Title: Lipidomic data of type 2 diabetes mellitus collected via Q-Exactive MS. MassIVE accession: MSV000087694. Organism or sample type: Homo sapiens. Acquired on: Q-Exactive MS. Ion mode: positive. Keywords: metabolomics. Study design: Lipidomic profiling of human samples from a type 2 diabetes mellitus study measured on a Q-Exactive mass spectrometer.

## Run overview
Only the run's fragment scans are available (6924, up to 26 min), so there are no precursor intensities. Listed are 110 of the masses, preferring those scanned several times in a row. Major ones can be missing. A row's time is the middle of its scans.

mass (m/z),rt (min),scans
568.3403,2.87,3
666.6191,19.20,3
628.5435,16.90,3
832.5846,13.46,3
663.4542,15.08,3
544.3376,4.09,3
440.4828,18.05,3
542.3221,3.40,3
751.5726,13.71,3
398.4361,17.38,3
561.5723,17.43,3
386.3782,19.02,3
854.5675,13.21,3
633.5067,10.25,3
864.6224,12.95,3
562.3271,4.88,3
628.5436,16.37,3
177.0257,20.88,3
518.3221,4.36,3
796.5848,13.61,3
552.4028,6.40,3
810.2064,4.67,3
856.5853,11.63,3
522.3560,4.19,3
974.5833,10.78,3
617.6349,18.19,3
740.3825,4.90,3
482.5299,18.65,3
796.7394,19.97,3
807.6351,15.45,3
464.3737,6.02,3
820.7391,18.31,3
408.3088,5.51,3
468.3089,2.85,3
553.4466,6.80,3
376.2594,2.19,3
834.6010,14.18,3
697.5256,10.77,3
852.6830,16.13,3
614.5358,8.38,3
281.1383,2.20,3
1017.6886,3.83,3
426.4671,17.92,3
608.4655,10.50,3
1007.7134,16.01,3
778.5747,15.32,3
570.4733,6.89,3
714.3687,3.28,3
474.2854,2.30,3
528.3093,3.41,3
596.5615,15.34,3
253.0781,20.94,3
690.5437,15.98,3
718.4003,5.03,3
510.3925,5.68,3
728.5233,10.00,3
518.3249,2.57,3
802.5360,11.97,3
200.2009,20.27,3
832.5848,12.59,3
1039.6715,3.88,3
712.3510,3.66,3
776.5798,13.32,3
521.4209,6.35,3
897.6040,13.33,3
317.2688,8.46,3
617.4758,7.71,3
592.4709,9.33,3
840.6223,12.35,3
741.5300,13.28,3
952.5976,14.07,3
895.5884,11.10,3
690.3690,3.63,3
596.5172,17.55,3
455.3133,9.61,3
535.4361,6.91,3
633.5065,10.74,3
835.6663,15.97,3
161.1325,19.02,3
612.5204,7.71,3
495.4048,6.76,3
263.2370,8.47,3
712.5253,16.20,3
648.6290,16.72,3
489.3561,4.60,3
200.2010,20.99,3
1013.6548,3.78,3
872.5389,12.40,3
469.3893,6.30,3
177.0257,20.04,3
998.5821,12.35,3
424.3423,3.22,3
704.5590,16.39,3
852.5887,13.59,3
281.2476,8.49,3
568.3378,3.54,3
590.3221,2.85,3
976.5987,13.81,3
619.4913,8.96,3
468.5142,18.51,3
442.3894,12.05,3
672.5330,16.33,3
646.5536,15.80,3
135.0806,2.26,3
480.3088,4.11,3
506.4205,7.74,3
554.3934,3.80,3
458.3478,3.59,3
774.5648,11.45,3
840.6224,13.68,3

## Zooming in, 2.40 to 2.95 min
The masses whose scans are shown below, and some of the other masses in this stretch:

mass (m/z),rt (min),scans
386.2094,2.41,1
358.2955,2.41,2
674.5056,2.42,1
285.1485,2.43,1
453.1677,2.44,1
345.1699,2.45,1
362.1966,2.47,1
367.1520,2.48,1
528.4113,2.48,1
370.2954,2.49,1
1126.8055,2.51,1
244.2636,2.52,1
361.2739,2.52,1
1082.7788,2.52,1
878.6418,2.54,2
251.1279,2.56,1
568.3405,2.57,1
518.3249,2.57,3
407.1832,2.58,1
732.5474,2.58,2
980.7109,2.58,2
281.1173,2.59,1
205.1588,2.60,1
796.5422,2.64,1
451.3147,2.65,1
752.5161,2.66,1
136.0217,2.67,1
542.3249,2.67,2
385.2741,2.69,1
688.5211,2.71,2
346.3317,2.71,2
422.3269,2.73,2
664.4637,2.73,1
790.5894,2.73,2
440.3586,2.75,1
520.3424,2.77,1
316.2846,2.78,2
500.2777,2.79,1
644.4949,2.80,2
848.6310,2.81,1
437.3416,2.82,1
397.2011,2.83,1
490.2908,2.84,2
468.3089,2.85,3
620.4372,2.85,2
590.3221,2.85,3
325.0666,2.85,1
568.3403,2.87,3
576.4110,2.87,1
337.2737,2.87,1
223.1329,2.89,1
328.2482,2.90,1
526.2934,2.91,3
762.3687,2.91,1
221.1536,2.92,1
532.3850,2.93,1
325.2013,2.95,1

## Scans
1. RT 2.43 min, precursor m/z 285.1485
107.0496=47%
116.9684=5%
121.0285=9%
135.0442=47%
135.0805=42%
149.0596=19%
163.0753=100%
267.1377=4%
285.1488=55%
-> Ion C18H21O3+, likely [M+H]+ of C18H20O3; structure open. (p = 0.99).
Peak assignments:
107.0496 C7H7O+
121.0285 C7H5O2+
135.0442 C8H7O2+
135.0805 C9H11O+
149.0596 C9H9O2+
163.0753 C10H11O2+
285.1488 C18H21O3+ (precursor)
Possible structures for C18H20O3 [M+H]+ (probability):
1,2-bis(4-ethoxyphenyl)ethanone, CCOc1ccc(CC(=O)c2ccc(OCC)cc2)cc1 0.16
2,2-bis(4-ethoxyphenyl)acetaldehyde, CCOc1ccc(C(C=O)c2ccc(OCC)cc2)cc1 0.09
other 0.75

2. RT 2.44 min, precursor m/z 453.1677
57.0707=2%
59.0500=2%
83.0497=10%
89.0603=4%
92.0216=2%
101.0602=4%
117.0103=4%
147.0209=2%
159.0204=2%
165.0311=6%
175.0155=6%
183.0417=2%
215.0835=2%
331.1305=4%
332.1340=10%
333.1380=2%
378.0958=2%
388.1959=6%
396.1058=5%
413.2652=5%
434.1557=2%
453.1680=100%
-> Fragments with one fitting formula: 101.0602 C5H9O2+, 89.0603 C4H9O2+, 83.0497 C5H7O+. No confident formula. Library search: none.

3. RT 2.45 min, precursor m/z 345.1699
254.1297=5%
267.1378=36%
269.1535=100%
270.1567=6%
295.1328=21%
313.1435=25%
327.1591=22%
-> Ion C20H25O5+, likely [M+H]+ of C20H24O5; structure open.

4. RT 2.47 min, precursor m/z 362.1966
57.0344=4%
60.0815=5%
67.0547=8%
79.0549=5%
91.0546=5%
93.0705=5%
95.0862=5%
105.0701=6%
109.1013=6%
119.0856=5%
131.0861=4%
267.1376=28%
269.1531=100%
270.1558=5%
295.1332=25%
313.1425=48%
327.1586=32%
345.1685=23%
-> Elutes with scan 3, and together they fit one molecule, C20H24O5, as [M+H]+ there and [M+NH4]+ here. So this ion is probably C20H28NO5+.

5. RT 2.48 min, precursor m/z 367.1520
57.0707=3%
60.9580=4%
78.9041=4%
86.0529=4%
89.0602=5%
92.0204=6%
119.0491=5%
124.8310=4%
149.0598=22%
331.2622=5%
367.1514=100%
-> Comes out with scan 3, and the two masses fit one molecule, C20H24O5, as [M+H]+ there and [M+Na]+ here. The ion is then C20H24NaO5+.
Peak assignments:
57.0707 C4H9+
119.0491 C8H7O+
149.0598 C9H9O2+
367.1514 C20H24NaO5+ (precursor)

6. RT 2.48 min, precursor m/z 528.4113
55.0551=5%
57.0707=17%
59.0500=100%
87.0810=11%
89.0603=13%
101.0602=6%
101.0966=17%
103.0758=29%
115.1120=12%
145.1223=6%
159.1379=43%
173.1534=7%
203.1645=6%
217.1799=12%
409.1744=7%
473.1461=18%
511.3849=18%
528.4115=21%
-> Ion C26H58NO9+, likely [M+NH4]+ of C26H54O9; structure open. (p = 0.91). Class: Organooxygen compounds.
Peak assignments:
55.0551 C4H7+
57.0707 C4H9+
59.0500 C3H7O+
87.0810 C5H11O+
89.0603 C4H9O2+
101.0602 C5H9O2+
101.0966 C6H13O+
103.0758 C5H11O2+
115.1120 C7H15O+
145.1223 C8H17O2+
159.1379 C9H19O2+
173.1534 C10H21O2+
203.1645 C11H23O3+
217.1799 C12H25O3+
511.3849 C26H55O9+
528.4115 C26H58NO9+ (precursor)

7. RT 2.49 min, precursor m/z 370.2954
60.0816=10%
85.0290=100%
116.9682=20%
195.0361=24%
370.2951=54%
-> The ion is C21H40NO4+. (p = 1.00).
Peak assignments:
60.0816 C3H10N+
85.0290 C4H5O2+
370.2951 C21H40NO4+ (precursor)

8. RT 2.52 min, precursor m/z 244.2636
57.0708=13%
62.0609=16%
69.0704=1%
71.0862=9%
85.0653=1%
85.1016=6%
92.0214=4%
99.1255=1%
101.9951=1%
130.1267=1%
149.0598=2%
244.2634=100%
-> Ion C15H34NO+, likely [M+H]+ of C15H33NO; structure open. (p = 0.97).
Peak assignments:
57.0708 C4H9+
62.0609 C2H8NO+
69.0704 C5H9+
71.0862 C5H11+
85.0653 C5H9O+
85.1016 C6H13+
244.2634 C15H34NO+ (precursor)
Possible structures for C15H33NO [M+H]+ (probability):
2-(tridecan-2-ylamino)ethanol, CCCCCCCCCCCC(C)NCCO 0.15
other 0.85

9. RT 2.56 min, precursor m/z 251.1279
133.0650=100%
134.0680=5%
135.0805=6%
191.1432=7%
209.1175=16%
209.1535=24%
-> Ion C14H19O4+, likely [M+H]+ of C14H18O4; structure open. (p = 0.90).
Peak assignments:
133.0650 C9H9O+
135.0805 C9H11O+
209.1175 C12H17O3+

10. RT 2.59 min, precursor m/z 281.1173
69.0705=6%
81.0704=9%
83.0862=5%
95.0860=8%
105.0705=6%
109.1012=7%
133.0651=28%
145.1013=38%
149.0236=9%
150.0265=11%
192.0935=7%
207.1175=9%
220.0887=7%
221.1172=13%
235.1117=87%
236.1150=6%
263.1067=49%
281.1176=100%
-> Ion C18H17O3+, likely [M+H]+ of C18H16O3; structure open. (p = 0.92).
Peak assignments:
69.0705 C5H9+
81.0704 C6H9+
83.0862 C6H11+
95.0860 C7H11+
105.0705 C8H9+
133.0651 C9H9O+
145.1013 C11H13+
149.0236 C8H5O3+
207.1175 C16H15+
235.1117 C17H15O+
263.1067 C18H15O2+
281.1176 C18H17O3+ (precursor)

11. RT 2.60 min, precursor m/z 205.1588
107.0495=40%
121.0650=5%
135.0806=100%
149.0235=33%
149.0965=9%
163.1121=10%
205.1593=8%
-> The ion is C14H21O+. (p = 1.00).
Peak assignments:
107.0495 C7H7O+
121.0650 C8H9O+
135.0806 C9H11O+
149.0965 C10H13O+
163.1121 C11H15O+
205.1593 C14H21O+ (precursor)

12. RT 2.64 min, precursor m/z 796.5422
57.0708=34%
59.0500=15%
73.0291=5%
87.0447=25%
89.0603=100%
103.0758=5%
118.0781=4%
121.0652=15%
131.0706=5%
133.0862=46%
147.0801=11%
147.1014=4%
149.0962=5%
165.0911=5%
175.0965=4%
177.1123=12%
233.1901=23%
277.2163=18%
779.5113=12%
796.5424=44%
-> Ion C40H78NO14+, likely [M+NH4]+ of C40H74O14; structure open. (p = 0.96). Class: Benzene and substituted derivatives.
Peak assignments:
57.0708 C4H9+
59.0500 C3H7O+
73.0291 C3H5O2+
87.0447 C4H7O2+
89.0603 C4H9O2+
103.0758 C5H11O2+
121.0652 C8H9O+
131.0706 C6H11O3+
133.0862 C6H13O3+
147.0801 C10H11O+
147.1014 C7H15O3+
149.0962 C10H13O+
165.0911 C10H13O2+
175.0965 C8H15O4+
177.1123 C8H17O4+
233.1901 C16H25O+
796.5424 C40H78NO14+ (precursor)
Possible structures for C40H74O14 [M+NH4]+ (probability):
Triton X-100.13, CC(C)(C)CC(C)(C)c1ccc(OCCOCCOCCOCCOCCOCCOCCOCCOCCOCCOCCOCCOCCO)cc1 0.48
CCCCCCCCc1ccc(OCCOCCOCCOCCOCCOCCOCCOCCOCCOCCOCCOCCOCCO)cc1 0.15
other 0.37

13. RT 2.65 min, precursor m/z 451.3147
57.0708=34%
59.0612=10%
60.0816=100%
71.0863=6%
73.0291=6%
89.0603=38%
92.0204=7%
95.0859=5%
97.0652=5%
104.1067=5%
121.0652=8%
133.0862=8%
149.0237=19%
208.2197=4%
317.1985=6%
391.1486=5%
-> Fragments with one fitting formula: 133.0862 C6H13O3+, 121.0652 C8H9O+, 97.0652 C6H9O+, 95.0859 C7H11+, 89.0603 C4H9O2+, 73.0291 C3H5O2+, 71.0863 C5H11+. No confident formula. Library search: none.

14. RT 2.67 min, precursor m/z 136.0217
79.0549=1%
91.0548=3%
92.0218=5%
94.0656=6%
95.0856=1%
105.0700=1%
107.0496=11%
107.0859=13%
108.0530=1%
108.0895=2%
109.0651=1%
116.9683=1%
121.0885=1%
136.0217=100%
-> Best ion formula, uncertain: C7H6NS+. The call may need more than this one scan.

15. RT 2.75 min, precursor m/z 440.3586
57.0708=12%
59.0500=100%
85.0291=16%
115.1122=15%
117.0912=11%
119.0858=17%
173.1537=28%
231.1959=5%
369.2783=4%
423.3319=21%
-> Ion C22H50NO7+, likely [M+NH4]+ of C22H46O7; structure open. (p = 0.97). Class: Organooxygen compounds.
Peak assignments:
57.0708 C4H9+
59.0500 C3H7O+
85.0291 C4H5O2+
115.1122 C7H15O+
117.0912 C6H13O2+
119.0858 C9H11+
173.1537 C10H21O2+
231.1959 C13H27O3+
Possible structures for C22H46O7 [M+NH4]+ (probability):
CCCCOCC(C)OCC(C)OCC(C)OCC(C)OCC(C)OCC(C)O 0.29
CCCCOC(C)COC(C)COC(C)COC(C)COC(C)COC(C)CO 0.18
CC(C)COC(C)COC(C)COC(C)COC(C)COC(C)COC(C)CO 0.04
other 0.49

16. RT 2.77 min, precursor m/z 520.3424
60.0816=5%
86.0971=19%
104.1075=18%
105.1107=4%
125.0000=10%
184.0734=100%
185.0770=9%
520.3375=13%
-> Ion C26H51NO7P+, likely [M+H]+ of C26H50NO7P; structure open. (p = 0.95). Class: Glycerophospholipids.
Peak assignments:
60.0816 C3H10N+
86.0971 C5H12N+
104.1075 C5H14NO+
125.0000 C2H6O4P+
184.0734 C5H15NO4P+
520.3375 C26H51NO7P+ (precursor)

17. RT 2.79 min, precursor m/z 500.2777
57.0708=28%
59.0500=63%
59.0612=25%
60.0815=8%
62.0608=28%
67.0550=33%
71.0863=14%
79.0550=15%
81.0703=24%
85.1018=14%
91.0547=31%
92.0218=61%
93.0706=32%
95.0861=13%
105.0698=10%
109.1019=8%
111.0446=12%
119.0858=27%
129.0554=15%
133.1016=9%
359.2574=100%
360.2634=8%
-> Fragments are those of a lysophosphatidylethanolamine. Mass fits LPE 20:5, C25H42NO7P, as [M+H]+.
Peak assignments:
57.0708 C4H9+
59.0500 C3H7O+
62.0608 C2H8NO+
67.0550 C5H7+
71.0863 C5H11+
79.0550 C6H7+
81.0703 C6H9+
85.1018 C6H13+
91.0547 C7H7+
93.0706 C7H9+
95.0861 C7H11+
105.0698 C8H9+
109.1019 C8H13+
111.0446 C6H7O2+
119.0858 C9H11+
129.0554 C6H9O3+
133.1016 C10H13+

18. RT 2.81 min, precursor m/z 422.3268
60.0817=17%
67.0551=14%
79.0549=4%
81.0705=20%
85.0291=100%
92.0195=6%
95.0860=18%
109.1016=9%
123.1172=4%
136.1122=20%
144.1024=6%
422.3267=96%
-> The ion is C25H44NO4+. (p = 1.00). Class: Fatty Acyls.
Peak assignments:
60.0817 C3H10N+
67.0551 C5H7+
79.0549 C6H7+
81.0705 C6H9+
85.0291 C4H5O2+
95.0860 C7H11+
109.1016 C8H13+
123.1172 C9H15+
136.1122 C9H14N+
144.1024 C7H14NO2+
422.3267 C25H44NO4+ (precursor)

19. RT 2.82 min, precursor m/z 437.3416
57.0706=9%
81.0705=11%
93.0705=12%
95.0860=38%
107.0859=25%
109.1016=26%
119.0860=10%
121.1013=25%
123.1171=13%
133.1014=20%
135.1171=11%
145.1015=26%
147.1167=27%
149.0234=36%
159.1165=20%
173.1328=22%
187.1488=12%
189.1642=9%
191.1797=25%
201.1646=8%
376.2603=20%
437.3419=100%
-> The ion is C30H45O2+. (p = 0.99). Class: Prenol lipids.
Peak assignments:
57.0706 C4H9+
81.0705 C6H9+
93.0705 C7H9+
95.0860 C7H11+
107.0859 C8H11+
109.1016 C8H13+
119.0860 C9H11+
121.1013 C9H13+
123.1171 C9H15+
133.1014 C10H13+
135.1171 C10H15+
145.1015 C11H13+
147.1167 C11H15+
159.1165 C12H15+
173.1328 C13H17+
187.1488 C14H19+
189.1642 C14H21+
191.1797 C14H23+
201.1646 C15H21+
437.3419 C30H45O2+ (precursor)

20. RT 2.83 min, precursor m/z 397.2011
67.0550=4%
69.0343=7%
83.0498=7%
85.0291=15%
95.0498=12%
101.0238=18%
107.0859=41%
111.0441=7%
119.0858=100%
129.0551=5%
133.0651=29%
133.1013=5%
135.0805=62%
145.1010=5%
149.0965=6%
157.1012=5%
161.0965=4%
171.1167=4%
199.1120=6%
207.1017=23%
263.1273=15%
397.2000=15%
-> Best ion formula, uncertain: C24H29O5+. (p = 0.74).
Peak assignments:
67.0550 C5H7+
69.0343 C4H5O+
83.0498 C5H7O+
85.0291 C4H5O2+
95.0498 C6H7O+
101.0238 C4H5O3+
107.0859 C8H11+
111.0441 C6H7O2+
119.0858 C9H11+
129.0551 C6H9O3+
133.0651 C9H9O+
133.1013 C10H13+
135.0805 C9H11O+
145.1010 C11H13+
149.0965 C10H13O+
157.1012 C12H13+
161.0965 C11H13O+
171.1167 C13H15+
199.1120 C14H15O+
207.1017 C12H15O3+
397.2000 C24H29O5+ (precursor)

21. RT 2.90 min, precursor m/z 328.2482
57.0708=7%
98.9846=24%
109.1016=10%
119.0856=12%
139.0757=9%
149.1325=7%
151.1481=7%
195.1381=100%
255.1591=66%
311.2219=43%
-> Ion C18H34NO4+, likely [M+NH4]+ of C18H30O4; structure open. (p = 0.95).
Peak assignments:
57.0708 C4H9+
109.1016 C8H13+
119.0856 C9H11+
139.0757 C8H11O2+
149.1325 C11H17+
151.1481 C11H19+
195.1381 C12H19O2+
255.1591 C14H23O4+

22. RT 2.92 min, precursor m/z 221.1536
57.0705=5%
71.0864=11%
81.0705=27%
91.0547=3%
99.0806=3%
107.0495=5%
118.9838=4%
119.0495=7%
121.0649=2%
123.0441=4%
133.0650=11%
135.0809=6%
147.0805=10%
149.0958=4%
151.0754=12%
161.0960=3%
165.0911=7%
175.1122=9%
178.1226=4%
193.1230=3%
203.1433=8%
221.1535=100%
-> Ion C14H21O2+, likely [M+H]+ of C14H20O2; structure open. (p = 0.99).
Peak assignments:
57.0705 C4H9+
71.0864 C5H11+
81.0705 C6H9+
91.0547 C7H7+
99.0806 C6H11O+
107.0495 C7H7O+
119.0495 C8H7O+
121.0649 C8H9O+
123.0441 C7H7O2+
133.0650 C9H9O+
135.0809 C9H11O+
147.0805 C10H11O+
149.0958 C10H13O+
151.0754 C9H11O2+
161.0960 C11H13O+
165.0911 C10H13O2+
175.1122 C12H15O+
193.1230 C12H17O2+
203.1433 C14H19O+
221.1535 C14H21O2+ (precursor)
Possible structures for C14H20O2 [M+H]+ (probability):
1-(4-ethoxyphenyl)-4-methylpentan-1-one, CCOc1ccc(C(=O)CCC(C)C)cc1 0.34
1-(2-ethoxyphenyl)-4-methylpentan-1-one, CCOc1ccccc1C(=O)CCC(C)C 0.04
other 0.62

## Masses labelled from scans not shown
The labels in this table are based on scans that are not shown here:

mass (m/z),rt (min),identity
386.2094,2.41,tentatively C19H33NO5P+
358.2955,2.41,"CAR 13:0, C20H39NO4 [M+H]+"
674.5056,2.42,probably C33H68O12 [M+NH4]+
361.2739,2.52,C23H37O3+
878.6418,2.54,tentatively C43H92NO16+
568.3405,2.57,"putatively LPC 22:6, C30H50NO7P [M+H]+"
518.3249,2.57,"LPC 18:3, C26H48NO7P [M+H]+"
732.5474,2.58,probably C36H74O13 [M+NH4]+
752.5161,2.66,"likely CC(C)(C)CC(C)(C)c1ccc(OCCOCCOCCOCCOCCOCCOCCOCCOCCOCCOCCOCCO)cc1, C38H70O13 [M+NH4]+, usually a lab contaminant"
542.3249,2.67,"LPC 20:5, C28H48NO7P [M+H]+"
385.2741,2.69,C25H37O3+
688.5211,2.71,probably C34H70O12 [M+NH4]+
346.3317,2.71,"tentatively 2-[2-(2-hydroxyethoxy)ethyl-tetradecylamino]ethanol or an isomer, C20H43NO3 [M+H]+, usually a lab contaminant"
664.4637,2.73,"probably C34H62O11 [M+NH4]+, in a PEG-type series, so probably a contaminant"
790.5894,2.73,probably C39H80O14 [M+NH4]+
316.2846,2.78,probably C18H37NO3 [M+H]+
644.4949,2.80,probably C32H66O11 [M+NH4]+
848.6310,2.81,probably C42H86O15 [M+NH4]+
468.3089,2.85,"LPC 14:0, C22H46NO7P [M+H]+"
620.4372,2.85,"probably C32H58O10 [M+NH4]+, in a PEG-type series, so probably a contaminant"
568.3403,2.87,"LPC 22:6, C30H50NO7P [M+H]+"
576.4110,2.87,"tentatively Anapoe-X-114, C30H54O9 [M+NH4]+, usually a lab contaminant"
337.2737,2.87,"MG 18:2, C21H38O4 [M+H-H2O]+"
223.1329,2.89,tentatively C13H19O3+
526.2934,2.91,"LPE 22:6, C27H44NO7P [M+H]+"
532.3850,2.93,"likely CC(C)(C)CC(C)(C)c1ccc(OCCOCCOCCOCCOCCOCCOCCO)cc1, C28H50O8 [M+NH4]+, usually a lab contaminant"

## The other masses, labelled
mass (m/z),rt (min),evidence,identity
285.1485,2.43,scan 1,probably C18H20O3 [M+H]+
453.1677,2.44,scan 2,unknown
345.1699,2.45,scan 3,probably C20H24O5 [M+H]+
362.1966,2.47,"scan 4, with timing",probably [M+NH4]+ of the molecule that gives 345.1699 (C20H24O5)
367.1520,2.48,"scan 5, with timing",probably [M+Na]+ of the molecule that gives 345.1699 (C20H24O5)
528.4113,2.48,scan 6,probably C26H54O9 [M+NH4]+
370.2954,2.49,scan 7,C21H40NO4+
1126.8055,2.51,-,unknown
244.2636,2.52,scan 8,probably C15H33NO [M+H]+
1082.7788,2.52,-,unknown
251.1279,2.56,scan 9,probably C14H18O4 [M+H]+
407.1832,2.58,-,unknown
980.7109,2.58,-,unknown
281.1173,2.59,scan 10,probably C18H16O3 [M+H]+
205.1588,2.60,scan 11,C14H21O+
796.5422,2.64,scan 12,probably C40H74O14 [M+NH4]+
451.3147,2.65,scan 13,unknown
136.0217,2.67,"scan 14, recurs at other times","tentatively C7H6NS+ (perhaps background, or a peak's tail)"
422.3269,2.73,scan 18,C25H44NO4+
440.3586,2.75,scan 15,probably C22H46O7 [M+NH4]+
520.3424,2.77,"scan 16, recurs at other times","probably C26H50NO7P [M+H]+ (perhaps background, or a peak's tail)"
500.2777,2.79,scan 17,"LPE 20:5, C25H42NO7P [M+H]+"
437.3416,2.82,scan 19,C30H45O2+
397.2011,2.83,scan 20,tentatively C24H29O5+
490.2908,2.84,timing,probably [M+Na]+ of the molecule that gives 468.3089 (LPC 14:0)
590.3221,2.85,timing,probably [M+Na]+ of the molecule that gives 568.3403 (LPC 22:6)
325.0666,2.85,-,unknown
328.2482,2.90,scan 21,probably C18H30O4 [M+NH4]+
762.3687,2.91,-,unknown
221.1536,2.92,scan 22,probably C14H20O2 [M+H]+
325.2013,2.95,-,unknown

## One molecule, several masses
- At 2.45 min, 3 masses probably come from one molecule, C20H24O5: 345.1699 [M+H]+, 367.1520 [M+Na]+ and 362.1966 [M+NH4]+.
- At 2.85 min, 2 masses probably come from one molecule, LPC 14:0 (C22H46NO7P): 468.3089 [M+H]+ and 490.2908 [M+Na]+.
- At 2.87 min, 2 masses probably come from one molecule, LPC 22:6 (C30H50NO7P): 568.3403 [M+H]+ and 590.3221 [M+Na]+.